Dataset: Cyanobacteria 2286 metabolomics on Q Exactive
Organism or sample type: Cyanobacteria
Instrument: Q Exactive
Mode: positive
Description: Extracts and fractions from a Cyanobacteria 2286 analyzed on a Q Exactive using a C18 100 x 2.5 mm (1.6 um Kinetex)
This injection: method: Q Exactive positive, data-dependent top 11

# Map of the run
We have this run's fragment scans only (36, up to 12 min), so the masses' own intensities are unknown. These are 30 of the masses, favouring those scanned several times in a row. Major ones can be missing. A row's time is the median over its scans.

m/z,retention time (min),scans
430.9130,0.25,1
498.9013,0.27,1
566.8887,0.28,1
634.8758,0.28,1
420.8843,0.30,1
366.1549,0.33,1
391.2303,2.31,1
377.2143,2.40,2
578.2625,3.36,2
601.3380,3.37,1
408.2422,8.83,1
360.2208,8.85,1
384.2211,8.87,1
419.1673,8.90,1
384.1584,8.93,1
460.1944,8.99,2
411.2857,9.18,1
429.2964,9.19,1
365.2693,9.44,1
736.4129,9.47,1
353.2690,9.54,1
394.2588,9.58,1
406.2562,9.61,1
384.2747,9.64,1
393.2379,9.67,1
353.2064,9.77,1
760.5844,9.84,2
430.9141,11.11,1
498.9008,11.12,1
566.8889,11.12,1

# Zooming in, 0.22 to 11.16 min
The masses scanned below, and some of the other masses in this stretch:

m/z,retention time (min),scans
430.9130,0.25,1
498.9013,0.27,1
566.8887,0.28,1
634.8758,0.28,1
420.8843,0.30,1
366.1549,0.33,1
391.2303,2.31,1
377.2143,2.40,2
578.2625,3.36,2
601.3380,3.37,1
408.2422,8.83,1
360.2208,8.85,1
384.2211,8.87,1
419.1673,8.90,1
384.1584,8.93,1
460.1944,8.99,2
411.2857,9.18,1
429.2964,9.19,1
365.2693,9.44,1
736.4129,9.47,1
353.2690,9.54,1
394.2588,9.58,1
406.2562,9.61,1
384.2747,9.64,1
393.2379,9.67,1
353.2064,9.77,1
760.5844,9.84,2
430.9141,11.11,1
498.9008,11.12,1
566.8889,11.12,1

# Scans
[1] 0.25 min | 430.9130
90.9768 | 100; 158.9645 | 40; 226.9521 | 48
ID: Likely salt cluster ion.

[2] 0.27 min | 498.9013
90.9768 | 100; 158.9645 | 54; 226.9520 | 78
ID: Likely salt cluster ion.

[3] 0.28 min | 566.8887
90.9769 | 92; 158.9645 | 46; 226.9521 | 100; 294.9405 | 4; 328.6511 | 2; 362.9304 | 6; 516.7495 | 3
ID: Likely salt cluster ion.

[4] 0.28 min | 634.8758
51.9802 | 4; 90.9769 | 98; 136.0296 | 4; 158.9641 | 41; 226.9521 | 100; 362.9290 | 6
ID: Likely salt cluster ion.

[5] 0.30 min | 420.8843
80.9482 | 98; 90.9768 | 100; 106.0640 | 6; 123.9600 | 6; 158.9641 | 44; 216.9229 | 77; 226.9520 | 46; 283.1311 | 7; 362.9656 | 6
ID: Likely inorganic or metal-containing ion.

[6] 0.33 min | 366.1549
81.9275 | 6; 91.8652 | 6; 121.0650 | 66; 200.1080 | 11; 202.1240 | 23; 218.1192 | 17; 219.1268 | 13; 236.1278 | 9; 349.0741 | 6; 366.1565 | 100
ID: Ranked ion formulas (unconfirmed): C18H24NO7+ 0.78. Assuming C18H24NO7+: fragment formulas: 236.1278 C13H18NO3+, 218.1192 C13H16NO2+, 202.1240 C13H16NO+, 200.1080 C13H14NO+, 121.0650 C8H9O+.

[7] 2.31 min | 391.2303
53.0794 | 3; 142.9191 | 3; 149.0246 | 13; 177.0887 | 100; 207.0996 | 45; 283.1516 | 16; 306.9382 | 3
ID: [M+H]+ of C15H30N6O6, probably Hexa(methoxymethyl)melamine, COCN(COC)c1nc(N(COC)COC)nc(N(COC)COC)n1. Class: Organonitrogen compounds.
Peak assignments: 283.1516 C13H21N3O4+•; 207.0996 C8H11N6O+; 177.0887 C7H9N6+; 149.0246 C8H5O3+
Ranked candidates for C15H30N6O6 [M+H]+: Hexa(methoxymethyl)melamine, COCN(COC)c1nc(N(COC)COC)nc(N(COC)COC)n1 0.78; not listed 0.22

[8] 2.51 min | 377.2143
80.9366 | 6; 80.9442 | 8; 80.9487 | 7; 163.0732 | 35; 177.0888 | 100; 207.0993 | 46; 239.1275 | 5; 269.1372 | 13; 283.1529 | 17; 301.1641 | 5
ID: C14H28N6O6, [M+H]+, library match (level 2). SMILES COCN(CO)c1nc(N(COC)COC)nc(N(COC)COC)n1.
Peak assignments: 283.1529 C11H19N6O3+; 269.1372 C12H19N3O4+•; 207.0993 C8H11N6O+; 177.0888 C7H9N6+; 163.0732 C6H7N6+

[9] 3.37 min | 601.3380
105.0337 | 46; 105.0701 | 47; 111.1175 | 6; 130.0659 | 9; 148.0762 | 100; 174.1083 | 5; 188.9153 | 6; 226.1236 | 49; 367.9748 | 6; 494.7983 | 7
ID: Small ions: 130.0659 C9H8N+, 111.1175 C8H15+, 105.0701 C8H9+.

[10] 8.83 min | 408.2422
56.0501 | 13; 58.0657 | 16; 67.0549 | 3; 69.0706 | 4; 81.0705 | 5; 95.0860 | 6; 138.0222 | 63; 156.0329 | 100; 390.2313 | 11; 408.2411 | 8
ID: Ranked ion formulas (unconfirmed): C19H38NO6S+ 0.80. If right, neutral C19H37NO6S, [M+H]+. Assuming C19H38NO6S+: assigned product ions: 390.2313 C19H36NO5S+, 156.0329 C3H10NO4S+, 138.0222 C3H8NO3S+, 95.0860 C7H11+, 81.0705 C6H9+, 58.0657 C3H8N+, 56.0501 C3H6N+. Mass differences fit H2O to 390.2313.

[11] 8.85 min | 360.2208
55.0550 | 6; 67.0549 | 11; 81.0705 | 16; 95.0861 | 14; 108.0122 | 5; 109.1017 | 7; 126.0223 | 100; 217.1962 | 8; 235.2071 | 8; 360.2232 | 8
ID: Tentatively the lipid FA 16:2 amide of taurine (C18H33NO4S, [M+H]+).
Peak assignments: 360.2232 precursor; 235.2071 C16H27O+; 217.1962 C16H25+; 126.0223 C2H8NO3S+; 109.1017 C8H13+; 108.0122 C2H6NO2S+; 95.0861 C7H11+; 81.0705 C6H9+; 67.0549 C5H7+; 55.0550 C4H7+

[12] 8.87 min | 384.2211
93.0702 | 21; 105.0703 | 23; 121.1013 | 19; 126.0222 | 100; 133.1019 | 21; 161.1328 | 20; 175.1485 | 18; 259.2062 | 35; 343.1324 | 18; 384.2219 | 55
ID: Tentatively the lipid FA 18:4 amide of taurine (C20H33NO4S, [M+H]+).
Peak assignments: 384.2219 precursor; 259.2062 C18H27O+; 175.1485 C13H19+; 161.1328 C12H17+; 133.1019 C10H13+; 126.0222 C2H8NO3S+; 121.1013 C9H13+; 105.0703 C8H9+; 93.0702 C7H9+

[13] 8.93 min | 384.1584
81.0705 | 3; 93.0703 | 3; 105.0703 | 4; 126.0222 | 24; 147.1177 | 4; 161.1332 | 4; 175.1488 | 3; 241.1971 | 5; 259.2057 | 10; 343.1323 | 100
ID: Ranked ion formulas (unconfirmed): C17H26N3O5S+ 0.16.

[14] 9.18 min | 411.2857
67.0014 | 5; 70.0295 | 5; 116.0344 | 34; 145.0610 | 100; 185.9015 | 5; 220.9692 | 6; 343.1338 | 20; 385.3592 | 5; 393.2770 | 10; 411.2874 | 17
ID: Ranked ion formulas (unconfirmed): C22H39N2O5+ 0.89. If right, neutral C22H38N2O5, [M+H]+. Assuming C22H39N2O5+: assigned product ions: 393.2770 C22H37N2O4+, 145.0610 C5H9N2O3+, 116.0344 C4H6NO3+, 70.0295 C3H4NO+.

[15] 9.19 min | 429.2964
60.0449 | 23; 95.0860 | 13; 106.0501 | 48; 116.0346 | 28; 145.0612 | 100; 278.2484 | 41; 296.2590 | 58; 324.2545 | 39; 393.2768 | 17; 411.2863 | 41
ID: Likely formula C22H40N2O6 ([M+H]+, ion C22H41N2O6+).
Peak assignments: 411.2863 C22H39N2O5+; 393.2768 C22H37N2O4+; 324.2545 C19H34NO3+; 296.2590 C18H34NO2+; 278.2484 C18H32NO+; 145.0612 C5H9N2O3+; 116.0346 C4H6NO3+; 106.0501 C3H8NO3+; 95.0860 C7H11+; 60.0449 C2H6NO+

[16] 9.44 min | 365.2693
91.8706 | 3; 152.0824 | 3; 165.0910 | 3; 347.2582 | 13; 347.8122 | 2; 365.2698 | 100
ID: Likely formula C22H36O4 ([M+H]+, ion C22H37O4+).
Peak assignments: 365.2698 precursor; 347.2582 C22H35O3+; 165.0910 C10H13O2+

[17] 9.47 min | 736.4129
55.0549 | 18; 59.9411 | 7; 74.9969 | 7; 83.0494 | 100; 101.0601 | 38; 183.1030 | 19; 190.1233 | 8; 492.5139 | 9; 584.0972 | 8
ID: Best ion formula, uncertain: C35H62NO15+.
Peak assignments: 190.1233 C12H16NO+; 183.1030 C10H15O3+; 101.0601 C5H9O2+; 83.0494 C5H7O+; 55.0549 C4H7+

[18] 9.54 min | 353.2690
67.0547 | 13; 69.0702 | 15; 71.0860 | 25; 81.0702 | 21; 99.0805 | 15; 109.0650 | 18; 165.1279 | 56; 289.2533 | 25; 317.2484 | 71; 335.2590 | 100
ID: Likely formula C21H36O4 ([M+H]+, ion C21H37O4+).
Peak assignments: 335.2590 C21H35O3+; 317.2484 C21H33O2+; 289.2533 C20H33O+; 165.1279 C11H17O+; 109.0650 C7H9O+; 99.0805 C6H11O+; 81.0702 C6H9+; 71.0860 C5H11+; 69.0702 C5H9+; 67.0547 C5H7+

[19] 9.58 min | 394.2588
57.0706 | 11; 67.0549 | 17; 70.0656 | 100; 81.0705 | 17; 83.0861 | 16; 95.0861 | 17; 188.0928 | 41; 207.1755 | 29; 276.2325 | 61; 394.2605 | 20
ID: Best ion formula, uncertain: C22H36NO5+.
Peak assignments: 394.2605 precursor; 276.2325 C18H30NO+; 207.1755 C14H23O+; 188.0928 C8H14NO4+; 95.0861 C7H11+; 83.0861 C6H11+; 81.0705 C6H9+; 70.0656 C4H8N+; 67.0549 C5H7+; 57.0706 C4H9+

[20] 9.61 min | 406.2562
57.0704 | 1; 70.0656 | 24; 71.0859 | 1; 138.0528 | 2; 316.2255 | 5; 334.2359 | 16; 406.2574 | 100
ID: Likely formula C21H37NO5 ([M+Na]+, ion C21H37NNaO5+). Class: Carboxylic acids and derivatives. Another ion of the same compound would help confirm this.
Peak assignments: 406.2574 precursor; 334.2359 C18H33NNaO3+; 316.2255 C18H31NNaO2+; 138.0528 C5H9NNaO2+; 70.0656 C4H8N+; 57.0704 C4H9+

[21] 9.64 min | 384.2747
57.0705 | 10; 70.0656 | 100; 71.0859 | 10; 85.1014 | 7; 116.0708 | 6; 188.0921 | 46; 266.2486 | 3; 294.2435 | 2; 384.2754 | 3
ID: Elutes with scan 20, and together they fit one molecule, C21H37NO5, as [M+Na]+ there and [M+H]+ here. So this ion is probably C21H38NO5+.
Peak assignments: 384.2754 precursor; 188.0921 C8H14NO4+; 116.0708 C5H10NO2+; 85.1014 C6H13+; 71.0859 C5H11+; 70.0656 C4H8N+; 57.0705 C4H9+

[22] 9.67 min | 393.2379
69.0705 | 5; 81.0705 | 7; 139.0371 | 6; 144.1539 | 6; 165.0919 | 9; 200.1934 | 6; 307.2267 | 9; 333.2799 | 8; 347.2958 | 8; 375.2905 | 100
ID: Small ions: 81.0705 C6H9+, 69.0705 C5H9+.

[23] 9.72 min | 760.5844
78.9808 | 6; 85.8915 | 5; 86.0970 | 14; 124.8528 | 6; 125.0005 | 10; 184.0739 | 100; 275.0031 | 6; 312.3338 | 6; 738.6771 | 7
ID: phosphatidylcholine; PC 34:1; C42H82NO8P; [M+H]+.
Peak assignments: 184.0739 C5H15NO4P+; 125.0005 C2H6O4P+; 86.0970 C5H12N+

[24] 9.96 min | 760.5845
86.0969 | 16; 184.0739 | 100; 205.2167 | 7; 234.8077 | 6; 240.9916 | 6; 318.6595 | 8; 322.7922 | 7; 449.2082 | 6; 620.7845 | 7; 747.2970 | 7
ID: Lipid: PC 34:1 (C42H82NO8P, [M+H]+).
Peak assignments: 184.0739 C5H15NO4P+; 86.0969 C5H12N+

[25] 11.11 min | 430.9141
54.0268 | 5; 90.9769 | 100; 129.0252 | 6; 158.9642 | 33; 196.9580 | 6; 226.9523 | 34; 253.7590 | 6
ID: Likely salt cluster ion.

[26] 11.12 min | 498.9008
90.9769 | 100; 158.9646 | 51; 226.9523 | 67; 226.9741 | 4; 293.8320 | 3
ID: Likely salt cluster ion.

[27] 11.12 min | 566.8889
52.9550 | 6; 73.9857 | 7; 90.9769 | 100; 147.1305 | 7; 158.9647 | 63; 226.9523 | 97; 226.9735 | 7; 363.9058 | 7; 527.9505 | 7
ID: Likely salt cluster ion.

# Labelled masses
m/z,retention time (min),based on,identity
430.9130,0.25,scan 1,probably a salt cluster ion
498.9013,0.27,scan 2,probably a salt cluster ion
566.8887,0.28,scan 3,probably a salt cluster ion
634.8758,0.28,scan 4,probably a salt cluster ion
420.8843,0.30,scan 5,probably an inorganic or metal-containing ion
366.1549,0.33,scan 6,not assigned
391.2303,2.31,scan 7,"likely Hexa(methoxymethyl)melamine, C15H30N6O6 [M+H]+, usually a lab contaminant"
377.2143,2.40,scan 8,"putatively COCN(CO)c1nc(N(COC)COC)nc(N(COC)COC)n1, C14H28N6O6 [M+H]+, usually a lab contaminant"
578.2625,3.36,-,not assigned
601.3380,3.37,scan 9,not assigned
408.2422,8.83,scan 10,not assigned
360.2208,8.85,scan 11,"tentatively FA 16:2 amide of taurine, C18H33NO4S [M+H]+"
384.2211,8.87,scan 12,"tentatively FA 18:4 amide of taurine, C20H33NO4S [M+H]+"
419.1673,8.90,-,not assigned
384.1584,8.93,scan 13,not assigned
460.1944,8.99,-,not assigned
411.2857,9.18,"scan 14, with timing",probably [M+H-H2O]+ of the molecule that gives 429.2964 (C22H40N2O6)
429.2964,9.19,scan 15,probably C22H40N2O6 [M+H]+
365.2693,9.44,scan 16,probably C22H36O4 [M+H]+
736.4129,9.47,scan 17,tentatively C35H62NO15+
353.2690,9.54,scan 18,probably C21H36O4 [M+H]+
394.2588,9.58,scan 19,tentatively C22H36NO5+
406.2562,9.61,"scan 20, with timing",probably [M+Na]+ of the molecule that gives 384.2747 (C21H37NO5)
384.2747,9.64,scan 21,probably C21H37NO5 [M+H]+
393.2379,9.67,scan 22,not assigned
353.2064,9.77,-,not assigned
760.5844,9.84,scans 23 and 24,"PC 34:1, C42H82NO8P [M+H]+"
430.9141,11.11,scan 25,probably a salt cluster ion
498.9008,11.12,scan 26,probably a salt cluster ion
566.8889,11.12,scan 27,probably a salt cluster ion

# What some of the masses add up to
- At 9.19 min, 2 masses probably come from one molecule, C22H40N2O6: 429.2964 [M+H]+ and 411.2857 [M+H-H2O]+.
- At 9.64 min, 2 masses probably come from one molecule, C21H37NO5: 384.2747 [M+H]+ and 406.2562 [M+Na]+.